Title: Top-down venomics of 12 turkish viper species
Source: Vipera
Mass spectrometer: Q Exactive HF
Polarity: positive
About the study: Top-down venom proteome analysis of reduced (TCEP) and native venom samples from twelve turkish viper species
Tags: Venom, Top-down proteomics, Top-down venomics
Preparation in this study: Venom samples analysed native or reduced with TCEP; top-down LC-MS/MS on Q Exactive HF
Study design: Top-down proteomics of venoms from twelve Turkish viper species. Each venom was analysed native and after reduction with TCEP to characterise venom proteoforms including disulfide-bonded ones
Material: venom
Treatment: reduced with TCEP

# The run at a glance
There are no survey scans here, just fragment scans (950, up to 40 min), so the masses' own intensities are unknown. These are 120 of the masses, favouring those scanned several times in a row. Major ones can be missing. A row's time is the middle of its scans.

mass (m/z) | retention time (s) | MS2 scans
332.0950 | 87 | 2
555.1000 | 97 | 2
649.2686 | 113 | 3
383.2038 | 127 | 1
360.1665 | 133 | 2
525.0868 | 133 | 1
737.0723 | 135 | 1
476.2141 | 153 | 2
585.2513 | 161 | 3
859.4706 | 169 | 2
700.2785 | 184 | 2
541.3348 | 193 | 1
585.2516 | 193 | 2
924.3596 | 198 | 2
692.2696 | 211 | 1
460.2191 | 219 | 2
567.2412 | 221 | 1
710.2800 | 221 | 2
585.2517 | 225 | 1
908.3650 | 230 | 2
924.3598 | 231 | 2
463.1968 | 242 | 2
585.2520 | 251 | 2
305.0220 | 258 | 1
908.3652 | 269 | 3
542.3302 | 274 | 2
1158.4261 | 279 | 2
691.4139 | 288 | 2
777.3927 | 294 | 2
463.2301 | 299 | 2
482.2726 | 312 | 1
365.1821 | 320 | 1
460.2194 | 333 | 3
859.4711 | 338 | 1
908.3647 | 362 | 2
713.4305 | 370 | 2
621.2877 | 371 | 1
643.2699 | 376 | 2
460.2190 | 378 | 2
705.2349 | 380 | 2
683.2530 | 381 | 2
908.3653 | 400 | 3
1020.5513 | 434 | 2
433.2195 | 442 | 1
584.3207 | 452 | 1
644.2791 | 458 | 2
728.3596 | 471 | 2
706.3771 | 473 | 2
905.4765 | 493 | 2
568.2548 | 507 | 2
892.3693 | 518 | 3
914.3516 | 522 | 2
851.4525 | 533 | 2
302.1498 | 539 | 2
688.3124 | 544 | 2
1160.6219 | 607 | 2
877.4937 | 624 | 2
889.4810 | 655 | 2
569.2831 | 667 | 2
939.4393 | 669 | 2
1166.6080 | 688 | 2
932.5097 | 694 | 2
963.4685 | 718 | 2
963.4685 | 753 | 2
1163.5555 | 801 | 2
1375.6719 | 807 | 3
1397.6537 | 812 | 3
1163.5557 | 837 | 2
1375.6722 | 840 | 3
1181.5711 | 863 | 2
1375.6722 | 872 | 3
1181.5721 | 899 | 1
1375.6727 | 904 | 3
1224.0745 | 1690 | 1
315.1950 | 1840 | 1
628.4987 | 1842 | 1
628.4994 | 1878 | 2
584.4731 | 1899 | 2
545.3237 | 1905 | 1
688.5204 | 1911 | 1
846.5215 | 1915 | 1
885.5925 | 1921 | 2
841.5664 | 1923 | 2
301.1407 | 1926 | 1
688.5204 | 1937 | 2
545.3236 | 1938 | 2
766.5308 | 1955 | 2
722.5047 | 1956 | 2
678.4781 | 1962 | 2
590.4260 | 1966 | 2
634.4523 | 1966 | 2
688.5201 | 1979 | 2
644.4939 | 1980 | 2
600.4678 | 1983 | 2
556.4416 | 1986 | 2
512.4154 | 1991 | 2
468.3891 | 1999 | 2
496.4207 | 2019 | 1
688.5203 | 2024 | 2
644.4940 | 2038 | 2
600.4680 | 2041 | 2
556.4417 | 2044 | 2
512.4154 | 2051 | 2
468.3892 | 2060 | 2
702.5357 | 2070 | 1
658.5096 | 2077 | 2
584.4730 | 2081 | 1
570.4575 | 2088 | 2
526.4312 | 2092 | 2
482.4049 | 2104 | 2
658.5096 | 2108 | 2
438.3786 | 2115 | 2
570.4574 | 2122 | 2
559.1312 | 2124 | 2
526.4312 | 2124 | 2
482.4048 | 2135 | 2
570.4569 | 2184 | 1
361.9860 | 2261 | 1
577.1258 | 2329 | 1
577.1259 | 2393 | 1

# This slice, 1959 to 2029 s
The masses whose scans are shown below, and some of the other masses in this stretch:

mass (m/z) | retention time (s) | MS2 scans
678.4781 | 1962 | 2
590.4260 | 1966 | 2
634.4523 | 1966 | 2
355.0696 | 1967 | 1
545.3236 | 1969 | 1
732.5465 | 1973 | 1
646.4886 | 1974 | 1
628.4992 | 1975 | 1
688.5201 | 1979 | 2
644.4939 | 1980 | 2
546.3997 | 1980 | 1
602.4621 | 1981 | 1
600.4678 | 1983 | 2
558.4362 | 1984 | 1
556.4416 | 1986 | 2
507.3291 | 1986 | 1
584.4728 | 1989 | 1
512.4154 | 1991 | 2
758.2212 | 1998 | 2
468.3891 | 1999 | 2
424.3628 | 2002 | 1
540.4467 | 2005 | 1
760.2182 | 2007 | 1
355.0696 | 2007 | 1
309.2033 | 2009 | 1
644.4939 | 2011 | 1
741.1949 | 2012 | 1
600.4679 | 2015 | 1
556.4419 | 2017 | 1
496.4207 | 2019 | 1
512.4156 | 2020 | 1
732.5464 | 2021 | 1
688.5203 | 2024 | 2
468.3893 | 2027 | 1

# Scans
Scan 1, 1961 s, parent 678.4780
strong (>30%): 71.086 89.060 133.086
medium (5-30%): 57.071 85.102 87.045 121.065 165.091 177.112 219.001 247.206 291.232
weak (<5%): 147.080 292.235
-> Ion C35H68NO11+, likely [M+NH4]+ of C35H64O11; structure open. Confidence 0.98. Likely class: Phenol ethers.
Possible structures for C35H64O11 [M+NH4]+ (probability):
0.29 CCCCCCCCCc1ccc(OCCOCCOCCOCCOCCOCCOCCOCCOCCOCCO)cc1
0.14 CCCCCCC(C)(C)c1ccc(OCCOCCOCCOCCOCCOCCOCCOCCOCCOCCO)cc1
0.06 CC(C)C(C)CC(C)(C)c1ccc(OCCOCCOCCOCCOCCOCCOCCOCCOCCOCCO)cc1
0.03 CC(C)CCCCCCc1ccc(OCCOCCOCCOCCOCCOCCOCCOCCOCCOCCO)cc1
0.48 something else

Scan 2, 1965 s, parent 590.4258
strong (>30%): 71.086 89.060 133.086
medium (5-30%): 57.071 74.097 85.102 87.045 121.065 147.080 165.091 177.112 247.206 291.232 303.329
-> The ion is C31H60NO9+. Confidence 1.00. Likely class: Phenol ethers.

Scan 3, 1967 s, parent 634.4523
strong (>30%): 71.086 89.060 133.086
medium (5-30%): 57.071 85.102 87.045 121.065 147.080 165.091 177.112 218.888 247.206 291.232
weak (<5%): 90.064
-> Nonoxynol-9, C33H60O10, [M+NH4]+, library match (level 2). SMILES CCCCCCCCCc1ccc(OCCOCCOCCOCCOCCOCCOCCOCCOCCO)cc1. (Phenol ethers)

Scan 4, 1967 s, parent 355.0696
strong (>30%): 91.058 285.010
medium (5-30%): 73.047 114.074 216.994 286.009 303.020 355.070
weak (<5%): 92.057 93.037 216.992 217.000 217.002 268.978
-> Likely siloxane background ion. Confidence 0.95.

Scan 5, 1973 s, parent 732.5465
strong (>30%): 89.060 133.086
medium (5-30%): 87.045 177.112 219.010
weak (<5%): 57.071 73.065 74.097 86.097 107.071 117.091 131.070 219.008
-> Tentatively CCCCCCCCCCCCOCCOCCOCCOCCOCCOCCOCCOCCOCCOCCOCCOCCO or a related isomer (C36H74O13, [M+NH4]+). Confidence 0.52. Likely class: Organooxygen compounds.

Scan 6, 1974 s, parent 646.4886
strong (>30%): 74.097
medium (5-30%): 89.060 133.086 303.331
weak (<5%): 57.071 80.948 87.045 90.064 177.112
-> By mass alone: 89.060 C4H9O2+, 74.097 C4H12N+. Commonly read as 89.060 (polyethylene glycol unit), though other structures fit. Candidate ion formulas, none certain: C35H68NO9+ 0.79.

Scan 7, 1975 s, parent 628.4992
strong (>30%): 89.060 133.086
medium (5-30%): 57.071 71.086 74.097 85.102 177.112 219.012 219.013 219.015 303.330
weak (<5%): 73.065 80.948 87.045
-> Ion formula probably C32H70NO10+. Confidence 0.88. Likely class: Organooxygen compounds.

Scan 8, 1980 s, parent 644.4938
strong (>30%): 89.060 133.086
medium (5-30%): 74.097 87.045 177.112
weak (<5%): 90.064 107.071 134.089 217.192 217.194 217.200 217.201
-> Tentatively CCCCCCCCCCCCOCCOCCOCCOCCOCCOCCOCCOCCOCCOCCO or a related isomer (C32H66O11, [M+NH4]+). Confidence 0.52. Likely class: Organooxygen compounds.
Possible structures for C32H66O11 [M+NH4]+ (probability):
0.38 CCCCCCCCCCCCOCCOCCOCCOCCOCCOCCOCCOCCOCCOCCO
0.62 something else

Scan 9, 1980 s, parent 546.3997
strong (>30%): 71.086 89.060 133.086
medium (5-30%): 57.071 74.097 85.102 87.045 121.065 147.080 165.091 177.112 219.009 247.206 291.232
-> The ion is C29H56NO8+. Confidence 1.00. Likely class: Benzene and substituted derivatives.

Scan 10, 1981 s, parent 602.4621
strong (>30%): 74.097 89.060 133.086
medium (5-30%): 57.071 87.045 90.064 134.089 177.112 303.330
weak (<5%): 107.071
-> By mass alone: 89.060 C4H9O2+, 87.045 C4H7O2+, 74.097 C4H12N+, 57.071 C4H9+. Commonly read as 89.060 (polyethylene glycol unit), though other structures fit. Candidate ion formulas, none certain: C33H64NO8+ 0.82.

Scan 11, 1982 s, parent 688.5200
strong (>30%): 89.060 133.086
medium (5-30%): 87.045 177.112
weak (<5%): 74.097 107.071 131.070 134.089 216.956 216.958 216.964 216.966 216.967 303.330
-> Ion C34H74NO12+, likely [M+NH4]+ of C34H70O12; structure open. Confidence 0.85. Likely class: Organooxygen compounds.
Possible structures for C34H70O12 [M+NH4]+ (probability):
0.36 CCCCCCCCCCCCOCCOCCOCCOCCOCCOCCOCCOCCOCCOCCOCCO
0.04 CCCCCCCCCCC(C)OCCOCCOCCOCCOCCOCCOCCOCCOCCOCCOCCO (in silico)
0.60 something else

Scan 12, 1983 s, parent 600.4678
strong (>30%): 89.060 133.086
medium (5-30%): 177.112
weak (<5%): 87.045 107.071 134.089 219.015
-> Polidocanol, CCCCCCCCCCCCOCCOCCOCCOCCOCCOCCOCCOCCOCCO or a close isomer (C30H62O10, [M+NH4]+). Confidence 0.98. Likely class: Organooxygen compounds.
Possible structures for C30H62O10 [M+NH4]+ (probability):
0.44 Polidocanol, CCCCCCCCCCCCOCCOCCOCCOCCOCCOCCOCCOCCOCCO
0.56 something else

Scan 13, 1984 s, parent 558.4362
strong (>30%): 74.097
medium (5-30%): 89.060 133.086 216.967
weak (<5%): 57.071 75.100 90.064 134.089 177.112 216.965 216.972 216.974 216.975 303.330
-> By mass alone: 89.060 C4H9O2+, 74.097 C4H12N+. Commonly read as 89.060 (polyethylene glycol unit), though other structures fit. Candidate ion formulas, none certain: C31H60NO7+ 0.57.

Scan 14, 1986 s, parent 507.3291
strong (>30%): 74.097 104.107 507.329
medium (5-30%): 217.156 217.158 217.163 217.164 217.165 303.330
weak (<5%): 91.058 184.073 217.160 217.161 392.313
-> By mass alone: 104.107 C5H14NO+, 74.097 C4H12N+. Commonly read as 104.107 (choline), though other structures fit.

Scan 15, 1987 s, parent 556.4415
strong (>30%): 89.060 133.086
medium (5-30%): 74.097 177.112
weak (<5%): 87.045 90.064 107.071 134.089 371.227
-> Tentatively Octaethylene glycol monododecyl ether, CCCCCCCCCCCCOCCOCCOCCOCCOCCOCCOCCOCCO or a related isomer (C28H58O9, [M+NH4]+). Confidence 0.53. Likely class: Organooxygen compounds.
Possible structures for C28H58O9 [M+NH4]+ (probability):
0.42 Octaethylene glycol monododecyl ether, CCCCCCCCCCCCOCCOCCOCCOCCOCCOCCOCCOCCO
0.58 something else

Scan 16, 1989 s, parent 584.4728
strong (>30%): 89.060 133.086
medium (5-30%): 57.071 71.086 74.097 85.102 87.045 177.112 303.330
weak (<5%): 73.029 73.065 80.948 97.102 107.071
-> Tentatively CCCCCCCCCCCCCCOCCOCCOCCOCCOCCOCCOCCOCCO or a related isomer (C30H62O9, [M+NH4]+). Confidence 0.53. Likely class: Organooxygen compounds.
Possible structures for C30H62O9 [M+NH4]+ (probability):
0.36 CCCCCCCCCCCCCCOCCOCCOCCOCCOCCOCCOCCOCCO
0.64 something else

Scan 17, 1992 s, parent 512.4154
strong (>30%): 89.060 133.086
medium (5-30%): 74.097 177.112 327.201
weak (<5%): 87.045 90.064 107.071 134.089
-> Tentatively Dodecylheptaglycol, CCCCCCCCCCCCOCCOCCOCCOCCOCCOCCOCCO or a related isomer (C26H54O8, [M+NH4]+). Confidence 0.52. Likely class: Organooxygen compounds.
Possible structures for C26H54O8 [M+NH4]+ (probability):
0.35 Dodecylheptaglycol, CCCCCCCCCCCCOCCOCCOCCOCCOCCOCCOCCO
0.65 something else

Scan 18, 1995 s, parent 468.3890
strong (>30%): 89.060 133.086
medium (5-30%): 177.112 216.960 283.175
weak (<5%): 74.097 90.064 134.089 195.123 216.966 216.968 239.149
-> Ion C24H54NO7+, likely [M+NH4]+ of C24H50O7; structure open. Confidence 0.82. Likely class: Organooxygen compounds.
Possible structures for C24H50O7 [M+NH4]+ (probability):
0.38 Hexaethylene glycol monododecyl ether, CCCCCCCCCCCCOCCOCCOCCOCCOCCOCCO
0.05 CCCCCCCCCCC(C)OCCOCCOCCOCCOCCOCCO (in silico)
0.57 something else

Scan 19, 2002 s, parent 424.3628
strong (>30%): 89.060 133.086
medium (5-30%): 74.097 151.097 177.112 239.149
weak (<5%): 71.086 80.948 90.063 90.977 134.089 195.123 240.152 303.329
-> [M+NH4]+ of C22H46O6; probably Laureth-5, CCCCCCCCCCCCOCCOCCOCCOCCOCCO or a near isomer. Confidence 0.78. Likely class: Organooxygen compounds.
Possible structures for C22H46O6 [M+NH4]+ (probability):
0.49 Laureth-5, CCCCCCCCCCCCOCCOCCOCCOCCOCCO
0.17 CCCCCCCCCCC(C)OCCOCCOCCOCCOCCO
0.09 CCCCCCCCCC(CC)OCCOCCOCCOCCOCCO
0.04 CCCCCCCC(CCCC)OCCOCCOCCOCCOCCO
0.21 something else

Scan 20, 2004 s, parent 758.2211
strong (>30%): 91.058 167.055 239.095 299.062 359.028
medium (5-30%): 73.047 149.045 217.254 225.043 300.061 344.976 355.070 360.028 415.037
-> Likely siloxane background ion. Confidence 0.95.

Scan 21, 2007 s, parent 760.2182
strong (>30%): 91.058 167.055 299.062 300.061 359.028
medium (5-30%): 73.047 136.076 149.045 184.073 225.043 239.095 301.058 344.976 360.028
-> Likely siloxane background ion. Confidence 0.95.

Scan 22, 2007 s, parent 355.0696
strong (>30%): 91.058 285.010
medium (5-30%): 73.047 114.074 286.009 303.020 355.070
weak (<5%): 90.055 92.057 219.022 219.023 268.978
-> Likely siloxane background ion. Confidence 0.95.

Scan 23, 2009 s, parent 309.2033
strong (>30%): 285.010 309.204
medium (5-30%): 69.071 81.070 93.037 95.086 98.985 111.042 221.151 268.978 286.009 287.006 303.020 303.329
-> Ion C16H30NaO4+, likely [M+Na]+ of C16H30O4; structure open.

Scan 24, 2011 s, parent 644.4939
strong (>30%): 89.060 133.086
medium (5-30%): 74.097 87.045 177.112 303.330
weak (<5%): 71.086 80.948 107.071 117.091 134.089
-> Tentatively CCCCCCCCCCCCOCCOCCOCCOCCOCCOCCOCCOCCOCCOCCO or a related isomer (C32H66O11, [M+NH4]+). Confidence 0.51. Likely class: Organooxygen compounds.
Possible structures for C32H66O11 [M+NH4]+ (probability):
0.37 CCCCCCCCCCCCOCCOCCOCCOCCOCCOCCOCCOCCOCCOCCO
0.63 something else

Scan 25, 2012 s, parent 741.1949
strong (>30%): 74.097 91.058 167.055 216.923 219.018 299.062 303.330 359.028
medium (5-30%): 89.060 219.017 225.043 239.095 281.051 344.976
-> By mass alone: 89.060 C4H9O2+, 74.097 C4H12N+. Commonly read as 89.060 (polyethylene glycol unit), though other structures fit.

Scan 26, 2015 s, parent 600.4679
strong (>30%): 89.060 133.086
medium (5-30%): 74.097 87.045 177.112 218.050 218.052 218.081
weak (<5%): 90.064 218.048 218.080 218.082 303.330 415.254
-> Polidocanol, CCCCCCCCCCCCOCCOCCOCCOCCOCCOCCOCCOCCOCCO or a close isomer (C30H62O10, [M+NH4]+). Confidence 0.96. Likely class: Organooxygen compounds.
Possible structures for C30H62O10 [M+NH4]+ (probability):
0.43 Polidocanol, CCCCCCCCCCCCOCCOCCOCCOCCOCCOCCOCCOCCOCCO
0.57 something else

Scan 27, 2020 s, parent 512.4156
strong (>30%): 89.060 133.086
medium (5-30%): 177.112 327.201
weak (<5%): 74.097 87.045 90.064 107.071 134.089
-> Ion C26H58NO8+, likely [M+NH4]+ of C26H54O8; structure open. Confidence 0.93. Likely class: Organooxygen compounds.
Possible structures for C26H54O8 [M+NH4]+ (probability):
0.25 Dodecylheptaglycol, CCCCCCCCCCCCOCCOCCOCCOCCOCCOCCOCCO
0.04 CCCCCCCCCCC(C)OCCOCCOCCOCCOCCOCCOCCO (in silico)
0.71 something else

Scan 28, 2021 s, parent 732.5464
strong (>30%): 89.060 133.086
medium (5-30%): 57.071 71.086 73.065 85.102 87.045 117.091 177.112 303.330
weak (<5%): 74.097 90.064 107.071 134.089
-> Ion C36H78NO13+, likely [M+NH4]+ of C36H74O13; structure open. Confidence 0.92. Likely class: Organooxygen compounds.

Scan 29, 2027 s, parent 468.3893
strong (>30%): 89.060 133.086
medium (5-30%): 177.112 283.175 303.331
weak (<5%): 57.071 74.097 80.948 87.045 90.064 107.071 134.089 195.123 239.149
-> Ion C24H54NO7+, likely [M+NH4]+ of C24H50O7; structure open. Confidence 0.88. Likely class: Organooxygen compounds.
Possible structures for C24H50O7 [M+NH4]+ (probability):
0.15 Hexaethylene glycol monododecyl ether, CCCCCCCCCCCCOCCOCCOCCOCCOCCOCCO
0.05 CCCCCCCCCCC(C)OCCOCCOCCOCCOCCOCCO (in silico)
0.04 CCCCCCCC(CCCC)OCCOCCOCCOCCOCCOCCO
0.76 something else

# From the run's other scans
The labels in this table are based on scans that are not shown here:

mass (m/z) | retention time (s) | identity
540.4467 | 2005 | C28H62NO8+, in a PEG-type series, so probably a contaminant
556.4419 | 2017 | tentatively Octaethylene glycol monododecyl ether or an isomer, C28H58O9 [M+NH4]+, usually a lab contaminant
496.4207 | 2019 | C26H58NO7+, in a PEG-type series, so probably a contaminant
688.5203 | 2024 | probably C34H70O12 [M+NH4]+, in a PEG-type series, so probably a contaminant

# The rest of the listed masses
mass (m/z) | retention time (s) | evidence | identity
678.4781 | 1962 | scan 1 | probably C35H64O11 [M+NH4]+, in a PEG-type series, so probably a contaminant
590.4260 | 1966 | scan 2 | C31H60NO9+, in a PEG-type series, so probably a contaminant
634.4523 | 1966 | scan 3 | putatively Nonoxynol-9, C33H60O10 [M+NH4]+, usually a lab contaminant
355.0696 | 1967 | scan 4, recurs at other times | probably a siloxane background ion (perhaps background, or a peak's tail)
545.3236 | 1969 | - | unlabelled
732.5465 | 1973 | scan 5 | tentatively CCCCCCCCCCCCOCCOCCOCCOCCOCCOCCOCCOCCOCCOCCOCCOCCO or an isomer, C36H74O13 [M+NH4]+, usually a lab contaminant
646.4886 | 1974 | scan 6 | unlabelled
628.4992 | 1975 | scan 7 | tentatively C32H70NO10+, in a PEG-type series, so probably a contaminant
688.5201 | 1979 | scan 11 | probably C34H70O12 [M+NH4]+, in a PEG-type series, so probably a contaminant
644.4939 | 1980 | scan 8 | tentatively CCCCCCCCCCCCOCCOCCOCCOCCOCCOCCOCCOCCOCCOCCO or an isomer, C32H66O11 [M+NH4]+, usually a lab contaminant
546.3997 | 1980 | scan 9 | C29H56NO8+, in a PEG-type series, so probably a contaminant
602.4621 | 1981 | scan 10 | unlabelled
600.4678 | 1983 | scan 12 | Polidocanol or an isomer, C30H62O10 [M+NH4]+, usually a lab contaminant
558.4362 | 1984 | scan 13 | unlabelled
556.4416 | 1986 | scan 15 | tentatively Octaethylene glycol monododecyl ether or an isomer, C28H58O9 [M+NH4]+, usually a lab contaminant
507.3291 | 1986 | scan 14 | unlabelled
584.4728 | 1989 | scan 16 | tentatively CCCCCCCCCCCCCCOCCOCCOCCOCCOCCOCCOCCOCCO or an isomer, C30H62O9 [M+NH4]+, usually a lab contaminant
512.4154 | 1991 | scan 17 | tentatively Dodecylheptaglycol or an isomer, C26H54O8 [M+NH4]+, usually a lab contaminant
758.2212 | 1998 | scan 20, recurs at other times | probably a siloxane background ion (perhaps background, or a peak's tail)
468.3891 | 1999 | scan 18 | probably C24H50O7 [M+NH4]+, in a PEG-type series, so probably a contaminant
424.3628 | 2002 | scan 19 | likely Laureth-5 or an isomer, C22H46O6 [M+NH4]+, usually a lab contaminant
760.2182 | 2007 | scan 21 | probably a siloxane background ion
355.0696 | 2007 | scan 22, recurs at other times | probably a siloxane background ion (perhaps background, or a peak's tail)
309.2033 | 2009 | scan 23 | probably C16H30O4 [M+Na]+
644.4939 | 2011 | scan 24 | tentatively CCCCCCCCCCCCOCCOCCOCCOCCOCCOCCOCCOCCOCCOCCO or an isomer, C32H66O11 [M+NH4]+, usually a lab contaminant
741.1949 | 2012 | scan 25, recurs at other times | unlabelled (perhaps background, or a peak's tail)
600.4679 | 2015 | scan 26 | Polidocanol or an isomer, C30H62O10 [M+NH4]+, usually a lab contaminant
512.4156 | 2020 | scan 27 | probably C26H54O8 [M+NH4]+, in a PEG-type series, so probably a contaminant
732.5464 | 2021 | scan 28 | probably C36H74O13 [M+NH4]+, in a PEG-type series, so probably a contaminant
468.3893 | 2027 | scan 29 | probably C24H50O7 [M+NH4]+, in a PEG-type series, so probably a contaminant